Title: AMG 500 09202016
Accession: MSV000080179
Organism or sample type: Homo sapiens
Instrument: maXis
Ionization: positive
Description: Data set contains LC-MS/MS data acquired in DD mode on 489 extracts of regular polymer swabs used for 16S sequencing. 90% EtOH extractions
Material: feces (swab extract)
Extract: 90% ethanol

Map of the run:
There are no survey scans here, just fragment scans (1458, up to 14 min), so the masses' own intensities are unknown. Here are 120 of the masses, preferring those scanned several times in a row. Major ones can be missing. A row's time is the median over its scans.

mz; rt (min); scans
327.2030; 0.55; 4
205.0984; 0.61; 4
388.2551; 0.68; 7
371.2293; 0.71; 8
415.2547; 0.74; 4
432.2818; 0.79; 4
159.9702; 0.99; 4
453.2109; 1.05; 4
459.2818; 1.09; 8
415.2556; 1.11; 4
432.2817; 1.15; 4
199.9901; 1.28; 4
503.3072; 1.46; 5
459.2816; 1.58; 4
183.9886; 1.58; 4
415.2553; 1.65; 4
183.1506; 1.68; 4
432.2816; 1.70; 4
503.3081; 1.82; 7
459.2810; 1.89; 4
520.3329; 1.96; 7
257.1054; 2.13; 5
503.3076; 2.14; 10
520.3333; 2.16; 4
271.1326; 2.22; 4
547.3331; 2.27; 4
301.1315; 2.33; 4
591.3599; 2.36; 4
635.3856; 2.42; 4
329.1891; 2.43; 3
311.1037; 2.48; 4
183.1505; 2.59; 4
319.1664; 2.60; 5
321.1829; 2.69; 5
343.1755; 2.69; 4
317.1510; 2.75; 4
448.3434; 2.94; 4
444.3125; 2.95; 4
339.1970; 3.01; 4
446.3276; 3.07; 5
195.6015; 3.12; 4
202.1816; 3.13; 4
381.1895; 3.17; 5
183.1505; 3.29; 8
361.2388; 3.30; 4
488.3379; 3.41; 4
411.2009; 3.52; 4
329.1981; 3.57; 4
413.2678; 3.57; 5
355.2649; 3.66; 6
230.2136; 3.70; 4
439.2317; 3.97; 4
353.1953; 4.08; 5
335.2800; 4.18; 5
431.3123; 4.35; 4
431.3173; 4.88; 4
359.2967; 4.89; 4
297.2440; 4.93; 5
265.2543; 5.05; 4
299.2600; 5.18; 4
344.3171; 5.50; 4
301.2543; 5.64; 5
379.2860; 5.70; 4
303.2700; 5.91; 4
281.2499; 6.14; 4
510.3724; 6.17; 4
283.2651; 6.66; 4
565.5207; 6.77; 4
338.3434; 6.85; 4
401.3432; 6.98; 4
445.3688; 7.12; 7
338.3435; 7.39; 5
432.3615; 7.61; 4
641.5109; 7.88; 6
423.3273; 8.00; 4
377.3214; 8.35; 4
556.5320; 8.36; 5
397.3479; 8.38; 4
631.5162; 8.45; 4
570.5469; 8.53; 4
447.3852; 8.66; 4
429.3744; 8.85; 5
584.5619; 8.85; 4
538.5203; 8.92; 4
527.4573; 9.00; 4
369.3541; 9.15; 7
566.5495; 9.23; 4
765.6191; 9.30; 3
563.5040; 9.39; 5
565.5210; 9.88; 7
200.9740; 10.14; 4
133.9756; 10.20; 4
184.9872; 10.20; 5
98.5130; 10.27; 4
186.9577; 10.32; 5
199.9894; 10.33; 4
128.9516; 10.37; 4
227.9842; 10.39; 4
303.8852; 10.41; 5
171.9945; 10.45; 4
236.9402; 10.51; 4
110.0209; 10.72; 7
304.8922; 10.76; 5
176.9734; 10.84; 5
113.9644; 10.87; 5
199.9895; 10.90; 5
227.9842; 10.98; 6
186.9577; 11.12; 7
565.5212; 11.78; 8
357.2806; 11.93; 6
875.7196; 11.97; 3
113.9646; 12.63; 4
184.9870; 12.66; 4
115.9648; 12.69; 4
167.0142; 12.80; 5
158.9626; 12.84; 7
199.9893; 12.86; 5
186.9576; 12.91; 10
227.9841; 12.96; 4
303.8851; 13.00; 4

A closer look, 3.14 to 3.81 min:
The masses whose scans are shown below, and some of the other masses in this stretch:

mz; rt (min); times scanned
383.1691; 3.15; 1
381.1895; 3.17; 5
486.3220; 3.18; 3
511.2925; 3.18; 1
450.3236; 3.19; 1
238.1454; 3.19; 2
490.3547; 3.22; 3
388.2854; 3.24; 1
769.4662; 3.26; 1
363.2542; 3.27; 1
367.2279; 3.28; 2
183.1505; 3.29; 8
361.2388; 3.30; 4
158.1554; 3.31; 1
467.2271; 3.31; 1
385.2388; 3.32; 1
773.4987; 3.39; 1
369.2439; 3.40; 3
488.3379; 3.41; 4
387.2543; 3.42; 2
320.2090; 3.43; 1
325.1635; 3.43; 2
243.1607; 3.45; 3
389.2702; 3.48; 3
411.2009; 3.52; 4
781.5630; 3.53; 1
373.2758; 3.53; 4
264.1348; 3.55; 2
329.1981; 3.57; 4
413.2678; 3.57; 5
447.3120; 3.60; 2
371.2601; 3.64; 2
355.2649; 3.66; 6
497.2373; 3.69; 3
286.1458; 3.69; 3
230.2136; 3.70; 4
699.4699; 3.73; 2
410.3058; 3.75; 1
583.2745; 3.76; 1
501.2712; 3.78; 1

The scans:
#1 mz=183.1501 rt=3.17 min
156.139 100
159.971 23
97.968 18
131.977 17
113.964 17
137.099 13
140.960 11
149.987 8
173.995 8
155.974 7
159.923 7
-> Ion C10H19N2O+, likely [M+H]+ of C10H18N2O; structure open. Confidence 0.88.
Peak formulas, by exact mass:
  156.139 C9H18NO+ (loss of HCN)

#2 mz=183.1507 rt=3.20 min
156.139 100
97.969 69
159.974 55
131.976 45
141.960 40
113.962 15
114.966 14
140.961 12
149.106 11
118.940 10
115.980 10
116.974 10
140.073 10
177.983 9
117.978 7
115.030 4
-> Ion C10H19N2O+, likely [M+H]+ of C10H18N2O; structure open. Some main peaks are unassigned, so the spectrum may be mixed.

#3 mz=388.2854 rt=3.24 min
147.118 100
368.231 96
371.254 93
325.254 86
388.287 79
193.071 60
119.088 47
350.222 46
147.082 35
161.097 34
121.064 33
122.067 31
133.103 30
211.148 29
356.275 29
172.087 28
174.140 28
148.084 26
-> Tentative composition C24H38NO3+.

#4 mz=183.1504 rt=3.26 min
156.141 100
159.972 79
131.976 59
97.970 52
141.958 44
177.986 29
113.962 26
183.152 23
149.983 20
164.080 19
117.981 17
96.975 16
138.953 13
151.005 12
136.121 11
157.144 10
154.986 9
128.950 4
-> The ion is C10H19N2O+. A better scan would help confirm this. Some main peaks are unassigned, so the spectrum may be mixed.

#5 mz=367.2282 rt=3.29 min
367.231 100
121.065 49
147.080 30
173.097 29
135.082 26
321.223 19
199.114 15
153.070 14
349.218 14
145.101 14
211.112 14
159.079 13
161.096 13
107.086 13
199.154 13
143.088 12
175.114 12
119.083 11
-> [M+H-H2O]+ of C24H32O4; best candidate, uncertain: CC(C=CC(=O)O)C1CCC2C3CCC4=CC(=O)C=CC4(C)C3CC(O)C12C. Confidence 0.66.
Ranked candidates for C24H32O4 [M+H-H2O]+:
  CC(C=CC(=O)O)C1CCC2C3CCC4=CC(=O)C=CC4(C)C3CC(O)C12C (0.66)
  none of these (0.34)
Peak formulas, by exact mass:
  107.086 C8H11+
  121.065 C8H9O+
  135.082 C9H11O+
  145.101 C11H13+
  147.080 C10H11O+
  153.070 C12H9+
  161.096 C11H13O+
  173.097 C12H13O+
  175.114 C12H15O+
  199.114 C14H15O+
  211.112 C15H15O+
  321.223 C23H29O+ (loss of CH2O2)
  349.218 C24H29O2+ (loss of H2O)
  367.231 precursor

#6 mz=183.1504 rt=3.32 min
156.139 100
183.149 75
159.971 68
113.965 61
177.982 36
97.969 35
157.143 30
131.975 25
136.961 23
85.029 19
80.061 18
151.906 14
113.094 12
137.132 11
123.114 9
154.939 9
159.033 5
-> The ion is C10H19N2O+. A better scan would help confirm this. Some main peaks are unassigned, so the spectrum may be mixed.

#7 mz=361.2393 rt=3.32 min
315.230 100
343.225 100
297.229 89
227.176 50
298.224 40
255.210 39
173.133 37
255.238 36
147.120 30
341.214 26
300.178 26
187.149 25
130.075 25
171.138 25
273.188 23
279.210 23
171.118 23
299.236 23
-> The ion is C22H33O4+.

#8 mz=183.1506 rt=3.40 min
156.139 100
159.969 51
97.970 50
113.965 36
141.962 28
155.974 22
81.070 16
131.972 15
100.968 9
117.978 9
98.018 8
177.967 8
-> Ion C10H19N2O+, likely [M+H]+ of C10H18N2O; structure open. Some main peaks are unassigned, so the spectrum may be mixed.

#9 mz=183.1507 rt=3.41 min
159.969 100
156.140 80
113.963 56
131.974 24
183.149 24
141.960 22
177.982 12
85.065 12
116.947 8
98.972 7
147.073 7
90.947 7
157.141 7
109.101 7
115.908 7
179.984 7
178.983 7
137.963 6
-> Ion C10H19N2O+, likely [M+H]+ of C10H18N2O; structure open. Some main peaks are unassigned, so the spectrum may be mixed.

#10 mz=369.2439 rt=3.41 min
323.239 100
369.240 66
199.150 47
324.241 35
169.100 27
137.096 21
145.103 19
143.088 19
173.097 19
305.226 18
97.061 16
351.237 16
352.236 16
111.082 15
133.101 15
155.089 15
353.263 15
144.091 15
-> Losses from the precursor: CH2O2 to 323.239, CH2O2 + H2O to 305.226. Low-mass fragments fit 145.103 C11H13+. Formula: undetermined. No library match.

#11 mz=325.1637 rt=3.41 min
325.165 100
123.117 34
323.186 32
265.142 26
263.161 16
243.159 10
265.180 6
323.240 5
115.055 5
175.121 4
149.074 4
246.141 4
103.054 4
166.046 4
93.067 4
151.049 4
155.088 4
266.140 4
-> Tentative composition C15H26NaO6+. A better scan would help confirm this. Confidence 0.80.
Peak formulas, by exact mass:
  115.055 C9H7+
  263.161 C14H24NaO3+ (loss of CH2O3)
  265.142 C13H22NaO4+ (loss of C2H4O2)
  325.165 precursor

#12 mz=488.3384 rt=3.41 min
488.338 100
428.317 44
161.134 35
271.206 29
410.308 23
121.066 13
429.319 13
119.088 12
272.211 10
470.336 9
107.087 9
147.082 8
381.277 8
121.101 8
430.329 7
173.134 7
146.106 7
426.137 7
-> Tentative composition C29H46NO5+. Confidence 0.57.
Peak formulas, by exact mass:
  107.087 C8H11+
  121.066 C8H9O+
  121.101 C9H13+
  147.082 C10H11O+
  161.134 C12H17+
  173.134 C13H17+
  271.206 C19H27O+
  410.308 C27H40NO2+ (loss of C2H6O3)
  428.317 C27H42NO3+ (loss of C2H4O2)
  488.338 precursor

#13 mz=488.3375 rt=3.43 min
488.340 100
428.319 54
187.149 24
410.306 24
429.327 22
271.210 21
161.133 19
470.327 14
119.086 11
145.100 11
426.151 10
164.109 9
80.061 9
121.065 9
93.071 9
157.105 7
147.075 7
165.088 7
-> Tentative composition C29H46NO5+. Confidence 0.76.
Peak formulas, by exact mass:
  93.071 C7H9+
  119.086 C9H11+
  121.065 C8H9O+
  161.133 C12H17+
  164.109 C10H14NO+
  187.149 C14H19+
  410.306 C27H40NO2+ (loss of C2H6O3)
  428.319 C27H42NO3+ (loss of C2H4O2)
  470.327 C29H44NO4+ (loss of H2O)
  488.340 precursor

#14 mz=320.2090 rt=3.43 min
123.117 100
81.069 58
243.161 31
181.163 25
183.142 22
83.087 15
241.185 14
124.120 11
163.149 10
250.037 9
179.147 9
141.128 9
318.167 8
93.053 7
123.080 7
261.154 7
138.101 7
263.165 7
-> Tentative composition C15H30NO6+. A better scan would help confirm this. Confidence 0.84.
Peak formulas, by exact mass:
  81.069 C6H9+
  83.087 C6H11+
  123.117 C9H15+
  141.128 C9H17O+
  163.149 C12H19+
  243.161 C13H23O4+ (loss of C2H7NO2)

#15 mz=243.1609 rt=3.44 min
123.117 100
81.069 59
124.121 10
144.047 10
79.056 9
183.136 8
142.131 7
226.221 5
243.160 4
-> Ion C13H23O4+, likely [M+H]+ of C13H22O4; structure open. A better scan would help confirm this. Confidence 0.88.
Peak formulas, by exact mass:
  79.056 C6H7+
  81.069 C6H9+
  123.117 C9H15+
  243.160 precursor

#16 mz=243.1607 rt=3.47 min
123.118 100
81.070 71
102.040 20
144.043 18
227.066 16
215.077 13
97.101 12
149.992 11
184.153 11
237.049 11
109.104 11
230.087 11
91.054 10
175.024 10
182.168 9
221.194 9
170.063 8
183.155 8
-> Ion C13H23O4+, likely [M+H]+ of C13H22O4; structure open. A better scan would help confirm this. Confidence 0.88.
Peak formulas, by exact mass:
  81.070 C6H9+
  91.054 C7H7+
  97.101 C7H13+
  123.118 C9H15+

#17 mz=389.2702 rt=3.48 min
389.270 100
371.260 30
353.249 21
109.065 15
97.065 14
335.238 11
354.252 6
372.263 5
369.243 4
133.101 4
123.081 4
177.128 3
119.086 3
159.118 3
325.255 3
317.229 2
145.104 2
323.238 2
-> Tentatively 12beta-Hydroxy-3-oxochol-4-en-24-oic Acid, CC(CCC(=O)O)C1CCC2C3CCC4=CC(=O)CCC4(C)C3CC(O)C12C or a related isomer (C24H36O4, [M+H]+). Confidence 0.51.
Ranked candidates for C24H36O4 [M+H]+:
  12beta-Hydroxy-3-oxochol-4-en-24-oic Acid, CC(CCC(=O)O)C1CCC2C3CCC4=CC(=O)CCC4(C)C3CC(O)C12C (0.34)
  6beta-Hydroxy-3-oxochol-4-en-24-oic Acid, CC(CCC(=O)O)C1CCC2C3CC(O)C4=CC(=O)CCC4(C)C3CCC12C (0.05)
  none of these (0.61)
Peak formulas, by exact mass:
  97.065 C6H9O+
  109.065 C7H9O+
  119.086 C9H11+
  123.081 C8H11O+
  133.101 C10H13+
  159.118 C12H15+
  177.128 C12H17O+
  317.229 C24H29+
  323.238 C23H31O+
  325.255 C23H33O+ (loss of CH2O2 + H2O)
  335.238 C24H31O+ (loss of 3 H2O)
  353.249 C24H33O2+ (loss of 2 H2O)
  371.260 C24H35O3+ (loss of H2O)
  389.270 precursor

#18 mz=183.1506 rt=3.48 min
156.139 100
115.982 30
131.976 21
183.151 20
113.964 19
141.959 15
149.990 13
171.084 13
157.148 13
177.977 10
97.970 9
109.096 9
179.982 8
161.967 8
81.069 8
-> Ion C10H19N2O+, likely [M+H]+ of C10H18N2O; structure open. A better scan would help confirm this. Confidence 0.86.
Peak formulas, by exact mass:
  81.069 C6H9+
  156.139 C9H18NO+ (loss of HCN)
  183.151 precursor

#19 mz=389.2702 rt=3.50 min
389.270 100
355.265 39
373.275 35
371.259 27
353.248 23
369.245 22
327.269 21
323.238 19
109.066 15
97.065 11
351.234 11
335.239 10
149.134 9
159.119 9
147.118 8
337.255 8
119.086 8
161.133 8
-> The ion is C24H37O4+. Confidence 0.96.
Peak formulas, by exact mass:
  97.065 C6H9O+
  109.066 C7H9O+
  119.086 C9H11+
  147.118 C11H15+
  149.134 C11H17+
  161.133 C12H17+
  323.238 C23H31O+
  327.269 C23H35O+ (loss of CH2O3)
  335.239 C24H31O+ (loss of 3 H2O)
  353.248 C24H33O2+ (loss of 2 H2O)
  371.259 C24H35O3+ (loss of H2O)
  389.270 precursor

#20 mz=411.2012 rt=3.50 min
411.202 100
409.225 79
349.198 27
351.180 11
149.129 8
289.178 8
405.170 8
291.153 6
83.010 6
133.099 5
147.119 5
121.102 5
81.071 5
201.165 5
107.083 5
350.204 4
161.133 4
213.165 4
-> Ion C19H32NaO8+, likely [M+Na]+ of C19H32O8; structure open.

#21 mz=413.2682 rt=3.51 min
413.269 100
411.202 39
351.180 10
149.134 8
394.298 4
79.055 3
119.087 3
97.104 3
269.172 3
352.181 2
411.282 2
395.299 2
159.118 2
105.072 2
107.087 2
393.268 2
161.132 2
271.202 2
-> The ion is C24H38NaO4+. Another ion of the same compound would help confirm this.

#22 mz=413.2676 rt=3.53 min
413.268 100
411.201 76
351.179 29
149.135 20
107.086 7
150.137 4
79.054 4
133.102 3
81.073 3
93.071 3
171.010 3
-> The ion is C24H38NaO4+. Another ion of the same compound would help confirm this.

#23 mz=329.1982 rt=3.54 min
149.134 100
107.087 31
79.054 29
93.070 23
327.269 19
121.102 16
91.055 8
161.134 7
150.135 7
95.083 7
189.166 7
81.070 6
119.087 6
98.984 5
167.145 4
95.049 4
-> Ion C17H29O6+, likely [M+H]+ of C17H28O6; structure open. Confidence 0.86.
Peak formulas, by exact mass:
  79.054 C6H7+
  81.070 C6H9+
  91.055 C7H7+
  93.070 C7H9+
  95.049 C6H7O+
  107.087 C8H11+
  119.087 C9H11+
  121.102 C9H13+
  149.134 C11H17+
  161.134 C12H17+
  167.145 C11H19O+
  189.166 C14H21+

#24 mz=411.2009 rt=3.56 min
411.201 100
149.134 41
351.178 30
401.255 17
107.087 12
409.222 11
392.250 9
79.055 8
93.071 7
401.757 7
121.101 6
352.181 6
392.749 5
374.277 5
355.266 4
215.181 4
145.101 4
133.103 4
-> Tentative composition C19H32NaO8+. A better scan would help confirm this. Confidence 0.86.
Peak formulas, by exact mass:
  79.055 C6H7+
  93.071 C7H9+
  107.087 C8H11+
  133.103 C10H13+
  149.134 C11H17+
  215.181 C16H23+
  351.178 C17H28NaO6+ (loss of C2H4O2)
  411.201 precursor

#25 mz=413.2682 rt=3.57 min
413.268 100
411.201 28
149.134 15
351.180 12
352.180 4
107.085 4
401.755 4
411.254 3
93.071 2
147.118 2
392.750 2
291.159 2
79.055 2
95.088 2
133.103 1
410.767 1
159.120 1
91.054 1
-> The ion is C24H38NaO4+. Another ion of the same compound would help confirm this.

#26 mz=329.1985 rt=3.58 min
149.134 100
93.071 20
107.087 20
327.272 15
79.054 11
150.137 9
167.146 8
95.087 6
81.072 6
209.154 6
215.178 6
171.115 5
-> Ion C17H29O6+, likely [M+H]+ of C17H28O6; structure open. Confidence 0.86. Likely class: Carboxylic acids and derivatives.
Peak formulas, by exact mass:
  79.054 C6H7+
  81.072 C6H9+
  93.071 C7H9+
  95.087 C7H11+
  107.087 C8H11+
  149.134 C11H17+
  209.154 C13H21O2+

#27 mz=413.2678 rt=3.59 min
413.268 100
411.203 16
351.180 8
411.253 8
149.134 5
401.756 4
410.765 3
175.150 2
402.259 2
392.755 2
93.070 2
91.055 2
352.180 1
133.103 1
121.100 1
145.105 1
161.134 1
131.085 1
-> The ion is C24H38NaO4+. Another ion of the same compound would help confirm this.

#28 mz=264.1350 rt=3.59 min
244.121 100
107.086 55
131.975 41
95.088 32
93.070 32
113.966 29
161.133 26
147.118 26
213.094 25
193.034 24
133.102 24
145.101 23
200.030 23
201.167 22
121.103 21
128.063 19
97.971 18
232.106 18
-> Low-mass fragments fit 147.118 C11H15+, 133.102 C10H13+, 121.103 C9H13+. Formula: undetermined. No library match.

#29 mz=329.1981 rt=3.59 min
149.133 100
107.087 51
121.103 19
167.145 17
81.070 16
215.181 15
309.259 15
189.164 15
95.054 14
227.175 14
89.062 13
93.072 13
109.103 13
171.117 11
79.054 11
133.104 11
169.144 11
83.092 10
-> Ion C17H29O6+, likely [M+H]+ of C17H28O6; structure open. A better scan would help confirm this. Confidence 0.84.
Peak formulas, by exact mass:
  79.054 C6H7+
  81.070 C6H9+
  89.062 C4H9O2+
  107.087 C8H11+
  121.103 C9H13+
  149.133 C11H17+
  167.145 C11H19O+
  171.117 C13H15+
  189.164 C14H21+
  215.181 C16H23+

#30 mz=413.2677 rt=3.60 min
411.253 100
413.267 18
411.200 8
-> The ion is C24H38NaO4+. Another ion of the same compound would help confirm this.

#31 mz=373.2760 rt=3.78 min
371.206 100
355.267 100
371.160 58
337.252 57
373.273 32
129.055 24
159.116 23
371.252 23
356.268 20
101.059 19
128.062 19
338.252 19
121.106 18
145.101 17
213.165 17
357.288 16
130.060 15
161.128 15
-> Tentative composition C24H37O3+.

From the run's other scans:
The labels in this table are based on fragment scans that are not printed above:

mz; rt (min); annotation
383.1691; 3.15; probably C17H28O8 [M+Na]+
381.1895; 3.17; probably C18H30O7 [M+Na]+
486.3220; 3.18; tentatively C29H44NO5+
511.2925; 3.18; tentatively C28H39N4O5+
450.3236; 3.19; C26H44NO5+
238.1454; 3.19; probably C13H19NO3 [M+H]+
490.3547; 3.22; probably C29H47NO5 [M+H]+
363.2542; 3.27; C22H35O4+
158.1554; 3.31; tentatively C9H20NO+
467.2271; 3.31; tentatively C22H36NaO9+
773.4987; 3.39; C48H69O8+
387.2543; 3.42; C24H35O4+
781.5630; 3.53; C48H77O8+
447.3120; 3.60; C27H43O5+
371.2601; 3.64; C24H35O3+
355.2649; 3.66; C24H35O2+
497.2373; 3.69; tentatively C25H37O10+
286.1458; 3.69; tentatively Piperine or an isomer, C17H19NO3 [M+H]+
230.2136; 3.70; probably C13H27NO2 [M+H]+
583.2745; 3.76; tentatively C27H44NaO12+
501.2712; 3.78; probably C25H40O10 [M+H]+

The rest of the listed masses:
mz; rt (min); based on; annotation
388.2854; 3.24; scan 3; tentatively C24H38NO3+
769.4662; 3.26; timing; probably [2M+H]+ of the molecule that gives 367.2279 (C24H32O4)
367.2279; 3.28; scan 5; tentatively CC(C=CC(=O)O)C1CCC2C3CCC4=CC(=O)C=CC4(C)C3CC(O)C12C, C24H32O4 [M+H-H2O]+
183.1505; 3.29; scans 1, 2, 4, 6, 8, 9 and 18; probably C10H18N2O [M+H]+
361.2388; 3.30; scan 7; probably C22H33O4+
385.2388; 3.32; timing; probably [M+H]+ of the molecule that gives 367.2279 (C24H32O4)
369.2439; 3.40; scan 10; unknown
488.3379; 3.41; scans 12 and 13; tentatively C29H46NO5+
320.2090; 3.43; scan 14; tentatively C15H30NO6+
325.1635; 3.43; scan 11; tentatively C15H26NaO6+
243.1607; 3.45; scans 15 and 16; probably C13H22O4 [M+H]+
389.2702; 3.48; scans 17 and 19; tentatively 12beta-Hydroxy-3-oxochol-4-en-24-oic Acid or an isomer, C24H36O4 [M+H]+
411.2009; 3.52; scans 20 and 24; probably C19H32O8 [M+Na]+
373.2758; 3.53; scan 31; tentatively C24H37O3+
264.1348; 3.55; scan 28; unknown
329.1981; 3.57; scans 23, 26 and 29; probably C17H28O6 [M+H]+
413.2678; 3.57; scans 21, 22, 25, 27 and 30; probably C24H38NaO4+
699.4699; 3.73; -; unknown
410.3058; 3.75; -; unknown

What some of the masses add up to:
- At 3.28 min, 3 masses probably come from one molecule, tentatively CC(C=CC(=O)O)C1CCC2C3CCC4=CC(=O)C=CC4(C)C3CC(O)C12C (C24H32O4): 367.2279 [M+H-H2O]+, 385.2388 [M+H]+ and 769.4662 [2M+H]+.